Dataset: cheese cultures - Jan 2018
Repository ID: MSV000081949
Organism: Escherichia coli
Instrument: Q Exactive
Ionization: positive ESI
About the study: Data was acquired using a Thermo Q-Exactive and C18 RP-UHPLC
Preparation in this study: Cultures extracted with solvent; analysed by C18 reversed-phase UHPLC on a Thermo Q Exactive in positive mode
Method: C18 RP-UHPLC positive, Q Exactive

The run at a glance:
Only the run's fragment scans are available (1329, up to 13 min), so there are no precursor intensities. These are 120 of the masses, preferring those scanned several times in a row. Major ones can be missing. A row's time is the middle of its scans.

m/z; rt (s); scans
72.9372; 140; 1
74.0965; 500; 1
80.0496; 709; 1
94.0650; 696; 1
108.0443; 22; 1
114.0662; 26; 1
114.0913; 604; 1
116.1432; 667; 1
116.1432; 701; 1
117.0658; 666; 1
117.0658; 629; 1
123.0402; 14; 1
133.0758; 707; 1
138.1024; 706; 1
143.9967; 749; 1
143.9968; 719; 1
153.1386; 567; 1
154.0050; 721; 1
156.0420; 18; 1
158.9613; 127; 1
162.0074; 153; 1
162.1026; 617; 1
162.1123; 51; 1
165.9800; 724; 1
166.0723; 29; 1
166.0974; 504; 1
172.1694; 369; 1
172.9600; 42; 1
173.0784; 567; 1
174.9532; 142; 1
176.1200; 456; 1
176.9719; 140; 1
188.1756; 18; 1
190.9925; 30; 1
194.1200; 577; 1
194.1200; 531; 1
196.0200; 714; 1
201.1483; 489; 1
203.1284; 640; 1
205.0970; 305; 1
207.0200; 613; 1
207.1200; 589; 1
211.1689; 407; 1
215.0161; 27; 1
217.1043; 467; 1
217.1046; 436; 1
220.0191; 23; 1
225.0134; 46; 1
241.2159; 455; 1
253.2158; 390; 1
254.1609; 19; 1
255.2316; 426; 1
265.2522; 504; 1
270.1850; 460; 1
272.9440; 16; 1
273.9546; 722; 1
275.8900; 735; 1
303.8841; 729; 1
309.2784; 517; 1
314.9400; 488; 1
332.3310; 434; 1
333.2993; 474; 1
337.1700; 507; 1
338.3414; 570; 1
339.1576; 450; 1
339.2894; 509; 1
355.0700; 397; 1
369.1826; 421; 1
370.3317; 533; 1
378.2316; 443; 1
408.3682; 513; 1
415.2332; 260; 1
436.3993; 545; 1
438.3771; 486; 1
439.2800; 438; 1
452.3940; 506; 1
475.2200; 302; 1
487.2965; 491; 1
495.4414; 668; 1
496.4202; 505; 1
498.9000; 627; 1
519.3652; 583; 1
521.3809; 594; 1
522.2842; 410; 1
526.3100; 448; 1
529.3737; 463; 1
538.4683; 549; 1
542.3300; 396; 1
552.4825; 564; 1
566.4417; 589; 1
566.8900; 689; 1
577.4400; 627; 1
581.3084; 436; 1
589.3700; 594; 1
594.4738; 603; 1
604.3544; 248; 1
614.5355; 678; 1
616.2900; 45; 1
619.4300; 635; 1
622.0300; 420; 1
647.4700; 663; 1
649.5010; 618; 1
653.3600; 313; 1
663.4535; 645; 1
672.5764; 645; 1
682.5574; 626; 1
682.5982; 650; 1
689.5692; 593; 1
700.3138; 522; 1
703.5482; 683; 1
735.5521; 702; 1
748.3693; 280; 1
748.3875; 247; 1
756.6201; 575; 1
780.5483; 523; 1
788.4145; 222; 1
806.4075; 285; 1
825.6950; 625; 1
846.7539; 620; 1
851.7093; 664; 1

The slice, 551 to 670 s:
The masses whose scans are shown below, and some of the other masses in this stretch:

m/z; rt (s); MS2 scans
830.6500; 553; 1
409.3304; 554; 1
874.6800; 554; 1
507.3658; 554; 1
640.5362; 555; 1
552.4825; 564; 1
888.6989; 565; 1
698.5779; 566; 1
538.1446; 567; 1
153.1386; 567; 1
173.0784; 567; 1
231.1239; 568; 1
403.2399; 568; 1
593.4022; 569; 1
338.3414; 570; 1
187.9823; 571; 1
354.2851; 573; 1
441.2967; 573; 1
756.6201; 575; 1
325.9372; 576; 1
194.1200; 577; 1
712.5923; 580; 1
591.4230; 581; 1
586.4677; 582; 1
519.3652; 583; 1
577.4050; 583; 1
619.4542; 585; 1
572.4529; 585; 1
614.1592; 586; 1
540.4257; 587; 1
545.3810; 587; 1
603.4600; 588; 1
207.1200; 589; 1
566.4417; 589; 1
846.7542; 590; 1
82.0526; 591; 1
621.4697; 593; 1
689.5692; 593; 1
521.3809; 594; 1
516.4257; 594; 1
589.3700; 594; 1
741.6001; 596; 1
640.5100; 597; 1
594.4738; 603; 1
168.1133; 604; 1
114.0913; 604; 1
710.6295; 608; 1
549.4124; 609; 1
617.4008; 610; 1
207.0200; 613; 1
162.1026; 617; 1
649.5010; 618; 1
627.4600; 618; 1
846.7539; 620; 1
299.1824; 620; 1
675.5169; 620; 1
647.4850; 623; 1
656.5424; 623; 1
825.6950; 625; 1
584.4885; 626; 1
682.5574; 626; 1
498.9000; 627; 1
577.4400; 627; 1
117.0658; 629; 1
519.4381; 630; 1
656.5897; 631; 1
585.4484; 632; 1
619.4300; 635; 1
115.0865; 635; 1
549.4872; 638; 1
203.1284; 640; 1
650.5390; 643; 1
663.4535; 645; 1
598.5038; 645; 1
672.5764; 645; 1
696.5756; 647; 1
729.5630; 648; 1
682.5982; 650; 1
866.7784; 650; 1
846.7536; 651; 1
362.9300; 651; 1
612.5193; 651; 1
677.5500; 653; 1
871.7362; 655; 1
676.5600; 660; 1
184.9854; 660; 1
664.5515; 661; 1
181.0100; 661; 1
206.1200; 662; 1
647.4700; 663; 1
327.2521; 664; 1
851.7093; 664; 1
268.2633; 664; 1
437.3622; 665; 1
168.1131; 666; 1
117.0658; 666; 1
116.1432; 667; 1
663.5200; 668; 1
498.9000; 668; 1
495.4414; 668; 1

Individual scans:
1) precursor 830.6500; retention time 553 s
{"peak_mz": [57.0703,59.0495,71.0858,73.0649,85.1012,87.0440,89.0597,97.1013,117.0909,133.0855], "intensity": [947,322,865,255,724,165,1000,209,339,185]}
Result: Best ion formula, uncertain: C43H92NO13+.
Assigned peaks:
- 57.0703 C4H9+
- 59.0495 C3H7O+
- 71.0858 C5H11+
- 73.0649 C4H9O+
- 85.1012 C6H13+
- 87.0440 C4H7O2+
- 89.0597 C4H9O2+
- 97.1013 C7H13+
- 117.0909 C6H13O2+
- 133.0855 C6H13O3+
Structure candidates for C43H88O13 [M+NH4]+, most likely first:
- CCCCCCCCCCCCCOCC(C)OCC(C)OCC(C)OCC(C)OCC(C)OCC(C)OCCOCCOCCOCCOCCOCCO: 0.11
- CCCCCCCCCCCCCCOCC(C)OCC(C)OCC(C)OCC(C)OCC(C)OCCOCCOCCOCCOCCOCCOCCO (in silico): 0.03
- none of these: 0.86

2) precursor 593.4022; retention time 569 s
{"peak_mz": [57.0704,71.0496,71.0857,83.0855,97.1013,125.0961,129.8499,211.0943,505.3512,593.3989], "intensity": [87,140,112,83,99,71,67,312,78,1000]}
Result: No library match. Formula: undetermined. Small ions: 125.0961 C8H13O+, 97.1013 C7H13+, 83.0855 C6H11+, 71.0857 C5H11+, 71.0496 C4H7O+, 57.0704 C4H9+.

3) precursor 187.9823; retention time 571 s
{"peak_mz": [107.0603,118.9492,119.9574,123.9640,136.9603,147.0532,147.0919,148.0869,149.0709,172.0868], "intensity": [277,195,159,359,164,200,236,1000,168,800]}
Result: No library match. Formula: undetermined.

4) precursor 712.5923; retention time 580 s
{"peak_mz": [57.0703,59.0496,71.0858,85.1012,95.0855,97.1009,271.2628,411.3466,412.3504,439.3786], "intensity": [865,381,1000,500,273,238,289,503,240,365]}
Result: Best ion formula, uncertain: C38H82NO10+.
Assigned peaks:
- 57.0703 C4H9+
- 59.0496 C3H7O+
- 71.0858 C5H11+
- 85.1012 C6H13+
- 95.0855 C7H11+
- 97.1009 C7H13+
- 271.2628 C17H35O2+
Structure candidates for C38H78O10 [M+NH4]+, most likely first:
- CCCCCCCCCCCCCCOCC(C)OCC(C)OCC(C)OCC(C)OCC(C)OCC(C)OCCOCCOCCO: 0.11
- CCCCCCCCCCCOCC(C)OCC(C)OCC(C)OCC(C)OCC(C)OCC(C)OCC(C)OCC(C)OCC(C)O (in silico): 0.04
- none of these: 0.85

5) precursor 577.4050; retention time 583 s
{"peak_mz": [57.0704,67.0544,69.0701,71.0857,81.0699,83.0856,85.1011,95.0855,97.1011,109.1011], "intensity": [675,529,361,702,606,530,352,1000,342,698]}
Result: Best ion formula, uncertain: C32H58NaO7+.
Assigned peaks:
- 57.0704 C4H9+
- 67.0544 C5H7+
- 69.0701 C5H9+
- 71.0857 C5H11+
- 81.0699 C6H9+
- 83.0856 C6H11+
- 85.1011 C6H13+
- 95.0855 C7H11+
- 97.1011 C7H13+
- 109.1011 C8H13+

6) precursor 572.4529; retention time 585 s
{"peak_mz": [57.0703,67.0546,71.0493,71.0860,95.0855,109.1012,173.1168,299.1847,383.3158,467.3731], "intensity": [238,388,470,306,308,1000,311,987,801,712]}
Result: Best ion formula, uncertain: C32H62NO7+.
Assigned peaks:
- 57.0703 C4H9+
- 67.0546 C5H7+
- 71.0493 C4H7O+
- 71.0860 C5H11+
- 95.0855 C7H11+
- 109.1012 C8H13+
- 173.1168 C9H17O3+
- 299.1847 C16H27O5+
- 383.3158 C23H43O4+
- 467.3731 C28H51O5+

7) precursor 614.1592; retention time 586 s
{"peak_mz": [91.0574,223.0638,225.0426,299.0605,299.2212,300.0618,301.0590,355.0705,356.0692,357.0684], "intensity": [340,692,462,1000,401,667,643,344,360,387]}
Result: Reads as siloxane background ion.

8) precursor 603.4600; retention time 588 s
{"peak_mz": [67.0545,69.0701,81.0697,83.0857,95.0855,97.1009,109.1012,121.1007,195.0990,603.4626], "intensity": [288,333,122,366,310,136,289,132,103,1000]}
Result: Best ion formula, uncertain: C35H64NaO6+.
Assigned peaks:
- 67.0545 C5H7+
- 69.0701 C5H9+
- 81.0697 C6H9+
- 83.0857 C6H11+
- 95.0855 C7H11+
- 97.1009 C7H13+
- 109.1012 C8H13+
- 121.1007 C9H13+
- 195.0990 C9H16NaO3+
- 603.4626 precursor

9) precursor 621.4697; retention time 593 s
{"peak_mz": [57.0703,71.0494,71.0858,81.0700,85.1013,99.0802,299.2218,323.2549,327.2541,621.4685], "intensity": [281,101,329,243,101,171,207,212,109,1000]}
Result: Best ion formula, uncertain: C35H66NaO7+.
Assigned peaks:
- 57.0703 C4H9+
- 71.0494 C4H7O+
- 71.0858 C5H11+
- 81.0700 C6H9+
- 85.1013 C6H13+
- 99.0802 C6H11O+
- 299.2218 C17H31O4+
- 323.2549 C18H36NaO3+
- 327.2541 C19H35O4+
- 621.4685 precursor

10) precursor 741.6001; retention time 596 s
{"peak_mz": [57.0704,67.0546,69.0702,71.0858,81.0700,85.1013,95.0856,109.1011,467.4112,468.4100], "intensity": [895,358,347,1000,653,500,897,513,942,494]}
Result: Best ion formula, uncertain: C45H82NaO6+.
Assigned peaks:
- 57.0704 C4H9+
- 67.0546 C5H7+
- 69.0702 C5H9+
- 71.0858 C5H11+
- 81.0700 C6H9+
- 85.1013 C6H13+
- 95.0856 C7H11+
- 109.1011 C8H13+
- 467.4112 C29H55O4+

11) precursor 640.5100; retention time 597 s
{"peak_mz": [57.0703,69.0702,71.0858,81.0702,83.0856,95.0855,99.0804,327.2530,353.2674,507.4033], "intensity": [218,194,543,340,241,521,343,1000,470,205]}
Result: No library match. Formula: undetermined. Small ions: 99.0804 C6H11O+, 95.0855 C7H11+, 83.0856 C6H11+, 81.0702 C6H9+, 71.0858 C5H11+, 69.0702 C5H9+, 57.0703 C4H9+.

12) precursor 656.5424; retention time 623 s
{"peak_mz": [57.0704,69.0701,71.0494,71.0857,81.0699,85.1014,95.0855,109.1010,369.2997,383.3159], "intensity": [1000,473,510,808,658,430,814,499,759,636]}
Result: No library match. Candidate ion formulas, none certain: C38H74NO7+, score 0.38. Small ions: 109.1010 C8H13+, 95.0855 C7H11+, 85.1014 C6H13+, 81.0699 C6H9+, 71.0857 C5H11+, 71.0494 C4H7O+, 69.0701 C5H9+, 57.0704 C4H9+.

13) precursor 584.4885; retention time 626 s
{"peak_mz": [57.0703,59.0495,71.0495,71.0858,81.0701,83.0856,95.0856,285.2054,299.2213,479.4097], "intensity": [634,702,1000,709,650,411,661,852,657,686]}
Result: Lipid: TG 31:1 (C34H62O6, [M+NH4]+). Only the total of carbons and double bonds is known.
Assigned peaks:
- 57.0703 C4H9+
- 59.0495 C3H7O+
- 71.0495 C4H7O+
- 71.0858 C5H11+
- 81.0701 C6H9+
- 83.0856 C6H11+
- 95.0856 C7H11+
- 285.2054 C16H29O4+
- 299.2213 C17H31O4+
- 479.4097 C30H55O4+

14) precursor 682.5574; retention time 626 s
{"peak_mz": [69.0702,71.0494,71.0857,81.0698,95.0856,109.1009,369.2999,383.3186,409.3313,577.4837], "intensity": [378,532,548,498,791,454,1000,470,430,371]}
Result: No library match. Formula: undetermined. Small ions: 109.1009 C8H13+, 95.0856 C7H11+, 81.0698 C6H9+, 71.0857 C5H11+, 71.0494 C4H7O+, 69.0702 C5H9+.

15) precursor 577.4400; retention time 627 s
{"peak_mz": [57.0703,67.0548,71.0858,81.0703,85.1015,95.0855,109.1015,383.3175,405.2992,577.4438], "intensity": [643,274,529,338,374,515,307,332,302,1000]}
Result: Best ion formula, uncertain: C33H62NaO6+.
Assigned peaks:
- 57.0703 C4H9+
- 67.0548 C5H7+
- 71.0858 C5H11+
- 81.0703 C6H9+
- 85.1015 C6H13+
- 95.0855 C7H11+
- 109.1015 C8H13+
- 405.2992 C23H42NaO4+
- 577.4438 precursor

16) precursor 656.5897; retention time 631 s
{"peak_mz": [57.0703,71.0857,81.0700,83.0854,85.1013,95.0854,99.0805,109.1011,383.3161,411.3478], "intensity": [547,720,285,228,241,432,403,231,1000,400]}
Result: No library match. Formula: undetermined. Small ions: 109.1011 C8H13+, 99.0805 C6H11O+, 95.0854 C7H11+, 85.1013 C6H13+, 83.0854 C6H11+, 81.0700 C6H9+, 71.0857 C5H11+, 57.0703 C4H9+.

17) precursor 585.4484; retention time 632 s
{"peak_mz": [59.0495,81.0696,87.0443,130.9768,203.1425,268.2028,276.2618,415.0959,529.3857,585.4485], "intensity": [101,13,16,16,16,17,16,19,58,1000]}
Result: The ion is C35H62NaO5+. This ion alone may not settle the call.
Assigned peaks:
- 59.0495 C3H7O+
- 81.0696 C6H9+
- 87.0443 C4H7O2+
- 203.1425 C14H19O+
- 529.3857 C31H54NaO5+ (C4H8 lost)
- 585.4485 precursor

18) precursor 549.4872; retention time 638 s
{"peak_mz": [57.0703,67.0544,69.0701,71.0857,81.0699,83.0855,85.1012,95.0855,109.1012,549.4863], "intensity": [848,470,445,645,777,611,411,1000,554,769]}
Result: The ion is C35H65O4+.
Assigned peaks:
- 57.0703 C4H9+
- 67.0544 C5H7+
- 69.0701 C5H9+
- 71.0857 C5H11+
- 81.0699 C6H9+
- 83.0855 C6H11+
- 85.1012 C6H13+
- 95.0855 C7H11+
- 109.1012 C8H13+
- 549.4863 precursor

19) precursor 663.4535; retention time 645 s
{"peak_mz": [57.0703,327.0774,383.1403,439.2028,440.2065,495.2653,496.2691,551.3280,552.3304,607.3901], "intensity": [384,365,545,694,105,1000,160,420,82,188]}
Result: The ion is C42H64O4P+.
Assigned peaks:
- 57.0703 C4H9+
- 327.0774 C18H16O4P+
- 383.1403 C22H24O4P+
- 439.2028 C26H32O4P+
- 495.2653 C30H40O4P+
- 551.3280 C34H48O4P+
- 607.3901 C38H56O4P+ (C4H8 lost)

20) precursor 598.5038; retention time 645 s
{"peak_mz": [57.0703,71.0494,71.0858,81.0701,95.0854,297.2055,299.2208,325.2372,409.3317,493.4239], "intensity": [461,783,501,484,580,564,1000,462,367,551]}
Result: Level 3: TG 32:1 | C35H64O6 | [M+NH4]+. Only the total of carbons and double bonds is known.
Assigned peaks:
- 57.0703 C4H9+
- 71.0494 C4H7O+
- 71.0858 C5H11+
- 81.0701 C6H9+
- 95.0854 C7H11+
- 297.2055 C17H29O4+
- 299.2208 C17H31O4+
- 325.2372 C19H33O4+
- 409.3317 C25H45O4+
- 493.4239 C31H57O4+

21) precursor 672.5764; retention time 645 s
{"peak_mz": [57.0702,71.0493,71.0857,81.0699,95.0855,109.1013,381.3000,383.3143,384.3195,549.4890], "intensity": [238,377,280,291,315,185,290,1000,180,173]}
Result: Best ion formula, uncertain: C39H78NO7+.
Assigned peaks:
- 57.0702 C4H9+
- 71.0493 C4H7O+
- 71.0857 C5H11+
- 81.0699 C6H9+
- 95.0855 C7H11+
- 109.1013 C8H13+
- 383.3143 C23H43O4+

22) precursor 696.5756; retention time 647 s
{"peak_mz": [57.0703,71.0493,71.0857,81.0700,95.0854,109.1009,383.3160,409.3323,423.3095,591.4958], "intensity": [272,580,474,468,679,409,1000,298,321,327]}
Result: Best ion formula, uncertain: C41H78NO7+.
Assigned peaks:
- 57.0703 C4H9+
- 71.0493 C4H7O+
- 71.0857 C5H11+
- 81.0700 C6H9+
- 95.0854 C7H11+
- 109.1009 C8H13+
- 383.3160 C23H43O4+
- 409.3323 C25H45O4+
- 423.3095 C25H43O5+
- 591.4958 C37H67O5+

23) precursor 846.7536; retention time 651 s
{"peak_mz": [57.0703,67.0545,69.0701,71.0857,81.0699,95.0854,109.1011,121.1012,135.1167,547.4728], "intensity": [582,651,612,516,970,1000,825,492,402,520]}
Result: C53H100NO6+; most likely C53H96O6 as [M+NH4]+. No structure assigned.
Assigned peaks:
- 57.0703 C4H9+
- 67.0545 C5H7+
- 69.0701 C5H9+
- 71.0857 C5H11+
- 81.0699 C6H9+
- 95.0854 C7H11+
- 109.1011 C8H13+
- 121.1012 C9H13+
- 135.1167 C10H15+
- 547.4728 C35H63O4+

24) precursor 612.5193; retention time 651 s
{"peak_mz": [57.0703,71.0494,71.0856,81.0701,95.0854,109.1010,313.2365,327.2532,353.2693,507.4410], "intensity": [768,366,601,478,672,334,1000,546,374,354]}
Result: Lipid: TG 33:1 (C36H66O6, [M+NH4]+). Sum composition; the individual chains are not resolved.
Assigned peaks:
- 57.0703 C4H9+
- 71.0494 C4H7O+
- 71.0856 C5H11+
- 81.0701 C6H9+
- 95.0854 C7H11+
- 109.1010 C8H13+
- 313.2365 C18H33O4+
- 327.2532 C19H35O4+
- 353.2693 C21H37O4+
- 507.4410 C32H59O4+

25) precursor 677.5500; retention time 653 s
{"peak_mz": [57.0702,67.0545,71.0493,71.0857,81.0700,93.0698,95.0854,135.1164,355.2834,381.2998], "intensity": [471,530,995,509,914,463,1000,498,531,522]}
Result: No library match. Candidate ion formulas, none certain: C45H73O4+, score 0.73. If right, neutral C45H72O4, [M+H]+. Under C45H73O4+: assigned product ions: 381.2998 C23H41O4+, 355.2834 C21H39O4+, 135.1164 C10H15+, 95.0854 C7H11+, 93.0698 C7H9+, 81.0700 C6H9+, 71.0857 C5H11+, 71.0493 C4H7O+, 67.0545 C5H7+, 57.0702 C4H9+.

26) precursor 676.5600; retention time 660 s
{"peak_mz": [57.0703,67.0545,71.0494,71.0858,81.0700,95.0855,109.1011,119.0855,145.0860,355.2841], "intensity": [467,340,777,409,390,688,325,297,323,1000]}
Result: Best ion formula, uncertain: C40H76NaO6+. What was isolated is the M+1 isotope of that ion.

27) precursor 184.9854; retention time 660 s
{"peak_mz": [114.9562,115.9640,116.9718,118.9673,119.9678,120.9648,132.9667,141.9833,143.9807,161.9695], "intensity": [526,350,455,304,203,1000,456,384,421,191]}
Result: Reads as inorganic or metal-containing ion.

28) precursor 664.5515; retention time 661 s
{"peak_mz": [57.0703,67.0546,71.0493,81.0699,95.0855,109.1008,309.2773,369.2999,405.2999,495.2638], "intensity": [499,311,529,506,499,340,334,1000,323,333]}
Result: C40H74NO6+; most likely C40H70O6 as [M+NH4]+. No structure assigned.
Assigned peaks:
- 57.0703 C4H9+
- 67.0546 C5H7+
- 71.0493 C4H7O+
- 81.0699 C6H9+
- 95.0855 C7H11+
- 109.1008 C8H13+
- 309.2773 C20H37O2+
- 369.2999 C22H41O4+
- 405.2999 C25H41O4+

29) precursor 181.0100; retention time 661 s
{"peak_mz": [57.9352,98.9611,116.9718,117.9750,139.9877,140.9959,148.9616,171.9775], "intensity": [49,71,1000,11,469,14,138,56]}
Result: Reads as inorganic or metal-containing ion.

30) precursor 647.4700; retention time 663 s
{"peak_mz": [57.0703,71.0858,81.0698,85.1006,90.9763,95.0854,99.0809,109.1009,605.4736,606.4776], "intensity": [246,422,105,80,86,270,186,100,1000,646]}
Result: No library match. Formula: undetermined. Small ions: 109.1009 C8H13+, 99.0809 C6H11O+, 95.0854 C7H11+, 85.1006 C6H13+, 81.0698 C6H9+, 71.0858 C5H11+, 57.0703 C4H9+.

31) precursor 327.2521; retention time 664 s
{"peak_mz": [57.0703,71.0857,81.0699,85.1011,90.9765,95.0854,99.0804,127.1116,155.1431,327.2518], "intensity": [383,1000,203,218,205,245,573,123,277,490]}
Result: Best ion formula, uncertain: C19H35O4+.
Assigned peaks:
- 57.0703 C4H9+
- 71.0857 C5H11+
- 81.0699 C6H9+
- 85.1011 C6H13+
- 95.0854 C7H11+
- 99.0804 C6H11O+
- 127.1116 C8H15O+
- 155.1431 C10H19O+
- 327.2518 precursor

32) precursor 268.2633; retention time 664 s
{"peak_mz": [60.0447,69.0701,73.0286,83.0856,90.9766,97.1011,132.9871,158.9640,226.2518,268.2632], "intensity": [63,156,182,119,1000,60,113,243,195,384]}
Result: Best ion formula, uncertain: C17H34NO+. This spectrum alone may not be enough to confirm it. Much of the strong signal is not assigned to this ion.

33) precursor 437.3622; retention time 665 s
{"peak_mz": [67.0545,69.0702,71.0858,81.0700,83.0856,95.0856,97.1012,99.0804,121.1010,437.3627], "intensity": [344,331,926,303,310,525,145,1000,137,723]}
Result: The ion is C27H49O4+. Likely class: Glycerolipids.
Assigned peaks:
- 67.0545 C5H7+
- 69.0702 C5H9+
- 71.0858 C5H11+
- 81.0700 C6H9+
- 83.0856 C6H11+
- 95.0856 C7H11+
- 97.1012 C7H13+
- 99.0804 C6H11O+
- 121.1010 C9H13+
- 437.3627 precursor

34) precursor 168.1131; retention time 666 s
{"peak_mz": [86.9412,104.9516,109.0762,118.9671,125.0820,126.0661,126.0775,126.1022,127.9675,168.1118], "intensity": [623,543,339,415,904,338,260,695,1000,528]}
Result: The ion is C8H14N3O+. This ion alone may not settle the call.

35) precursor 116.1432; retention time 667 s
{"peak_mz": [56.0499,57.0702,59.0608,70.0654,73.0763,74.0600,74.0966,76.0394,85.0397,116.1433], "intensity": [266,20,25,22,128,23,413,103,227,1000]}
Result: C7H18N+; most likely C7H17N as [M+H]+. No structure assigned.

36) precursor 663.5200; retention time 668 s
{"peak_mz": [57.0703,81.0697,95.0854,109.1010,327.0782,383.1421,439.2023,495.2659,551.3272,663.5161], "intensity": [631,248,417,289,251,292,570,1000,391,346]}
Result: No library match. Formula: undetermined. Small ions: 109.1010 C8H13+, 95.0854 C7H11+, 81.0697 C6H9+, 57.0703 C4H9+.

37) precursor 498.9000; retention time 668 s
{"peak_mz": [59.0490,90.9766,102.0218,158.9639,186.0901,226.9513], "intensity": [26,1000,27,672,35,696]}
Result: Reads as salt cluster ion.

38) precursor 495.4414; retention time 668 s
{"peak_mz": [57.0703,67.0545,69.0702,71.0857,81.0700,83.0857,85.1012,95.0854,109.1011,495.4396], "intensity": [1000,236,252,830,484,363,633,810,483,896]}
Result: The ion is C31H59O4+.
Assigned peaks:
- 57.0703 C4H9+
- 67.0545 C5H7+
- 69.0702 C5H9+
- 71.0857 C5H11+
- 81.0700 C6H9+
- 83.0857 C6H11+
- 85.1012 C6H13+
- 95.0854 C7H11+
- 109.1011 C8H13+
- 495.4396 precursor

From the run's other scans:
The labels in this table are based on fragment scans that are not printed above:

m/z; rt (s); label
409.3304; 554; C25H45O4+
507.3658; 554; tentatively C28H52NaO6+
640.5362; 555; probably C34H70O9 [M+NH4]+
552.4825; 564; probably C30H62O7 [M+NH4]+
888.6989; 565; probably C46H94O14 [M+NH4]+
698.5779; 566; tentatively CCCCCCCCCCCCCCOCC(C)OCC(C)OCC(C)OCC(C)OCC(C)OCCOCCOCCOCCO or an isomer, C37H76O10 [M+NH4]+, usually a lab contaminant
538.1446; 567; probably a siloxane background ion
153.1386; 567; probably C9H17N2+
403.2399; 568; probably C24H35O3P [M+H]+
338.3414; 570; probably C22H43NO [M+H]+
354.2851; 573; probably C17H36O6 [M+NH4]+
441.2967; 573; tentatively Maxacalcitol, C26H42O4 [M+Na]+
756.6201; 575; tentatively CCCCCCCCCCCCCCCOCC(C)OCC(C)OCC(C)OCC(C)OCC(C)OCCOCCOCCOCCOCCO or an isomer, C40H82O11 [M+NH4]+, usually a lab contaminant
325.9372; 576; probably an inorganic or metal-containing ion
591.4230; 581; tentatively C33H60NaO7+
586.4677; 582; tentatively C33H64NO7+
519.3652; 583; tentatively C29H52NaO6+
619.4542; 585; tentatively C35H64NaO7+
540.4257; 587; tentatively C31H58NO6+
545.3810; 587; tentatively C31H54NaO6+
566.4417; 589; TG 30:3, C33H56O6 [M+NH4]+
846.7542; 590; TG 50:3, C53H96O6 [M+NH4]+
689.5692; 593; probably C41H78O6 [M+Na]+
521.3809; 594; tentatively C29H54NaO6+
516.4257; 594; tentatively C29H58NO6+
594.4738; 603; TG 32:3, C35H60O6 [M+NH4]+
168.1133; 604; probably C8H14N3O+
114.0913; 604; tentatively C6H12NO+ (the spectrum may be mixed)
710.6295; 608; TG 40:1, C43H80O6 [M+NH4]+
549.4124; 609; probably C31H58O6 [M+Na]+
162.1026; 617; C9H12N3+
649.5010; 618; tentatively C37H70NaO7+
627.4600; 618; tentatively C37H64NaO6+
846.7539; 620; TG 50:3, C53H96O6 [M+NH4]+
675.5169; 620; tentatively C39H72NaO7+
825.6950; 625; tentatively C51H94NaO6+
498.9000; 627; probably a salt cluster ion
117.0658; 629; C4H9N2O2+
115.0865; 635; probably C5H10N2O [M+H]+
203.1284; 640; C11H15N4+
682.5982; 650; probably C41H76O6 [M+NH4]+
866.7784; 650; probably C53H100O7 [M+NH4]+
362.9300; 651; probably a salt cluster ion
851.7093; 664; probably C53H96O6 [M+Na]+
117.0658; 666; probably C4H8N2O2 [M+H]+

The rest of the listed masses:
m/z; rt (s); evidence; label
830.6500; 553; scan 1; tentatively C43H92NO13+
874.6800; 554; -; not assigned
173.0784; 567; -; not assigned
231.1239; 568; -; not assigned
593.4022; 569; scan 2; not assigned
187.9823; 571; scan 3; not assigned
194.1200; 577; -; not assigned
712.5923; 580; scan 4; tentatively C38H82NO10+
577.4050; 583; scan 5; tentatively C32H58NaO7+
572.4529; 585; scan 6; tentatively C32H62NO7+
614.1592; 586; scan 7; probably a siloxane background ion
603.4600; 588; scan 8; tentatively C35H64NaO6+
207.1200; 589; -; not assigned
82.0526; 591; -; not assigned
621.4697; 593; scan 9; tentatively C35H66NaO7+
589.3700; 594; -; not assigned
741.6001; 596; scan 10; tentatively C45H82NaO6+
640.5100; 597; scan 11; not assigned
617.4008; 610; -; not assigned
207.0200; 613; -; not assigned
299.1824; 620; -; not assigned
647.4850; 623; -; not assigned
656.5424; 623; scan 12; not assigned
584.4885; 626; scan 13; TG 31:1, C34H62O6 [M+NH4]+
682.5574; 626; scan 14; not assigned
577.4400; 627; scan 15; tentatively C33H62NaO6+
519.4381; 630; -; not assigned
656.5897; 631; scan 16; not assigned
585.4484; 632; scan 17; probably C35H62NaO5+
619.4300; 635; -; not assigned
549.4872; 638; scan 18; C35H65O4+
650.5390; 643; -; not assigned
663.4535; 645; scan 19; C42H64O4P+
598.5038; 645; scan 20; TG 32:1, C35H64O6 [M+NH4]+
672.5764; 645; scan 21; tentatively C39H78NO7+
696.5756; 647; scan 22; tentatively C41H78NO7+
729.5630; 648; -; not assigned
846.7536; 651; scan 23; probably C53H96O6 [M+NH4]+
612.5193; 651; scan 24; TG 33:1, C36H66O6 [M+NH4]+
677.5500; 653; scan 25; not assigned
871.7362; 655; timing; probably [M+Na]+ of the molecule that gives 866.7784 (C53H100O7)
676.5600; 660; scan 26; perhaps an isotope peak of C40H76NaO6+
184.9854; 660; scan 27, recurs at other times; probably an inorganic or metal-containing ion (perhaps background, or a peak's tail)
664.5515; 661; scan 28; probably C40H70O6 [M+NH4]+
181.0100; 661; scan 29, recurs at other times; probably an inorganic or metal-containing ion (perhaps background, or a peak's tail)
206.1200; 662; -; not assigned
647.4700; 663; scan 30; not assigned
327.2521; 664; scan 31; tentatively C19H35O4+
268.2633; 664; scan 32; tentatively C17H34NO+ (the spectrum may be mixed)
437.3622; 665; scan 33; C27H49O4+
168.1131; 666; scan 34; probably C8H14N3O+
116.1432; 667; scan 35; probably C7H17N [M+H]+
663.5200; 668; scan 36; not assigned
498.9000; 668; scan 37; probably a salt cluster ion
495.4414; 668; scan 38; C31H59O4+

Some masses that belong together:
- At 650 s, 2 masses probably come from one molecule, C53H100O7: 866.7784 [M+NH4]+ and 871.7362 [M+Na]+.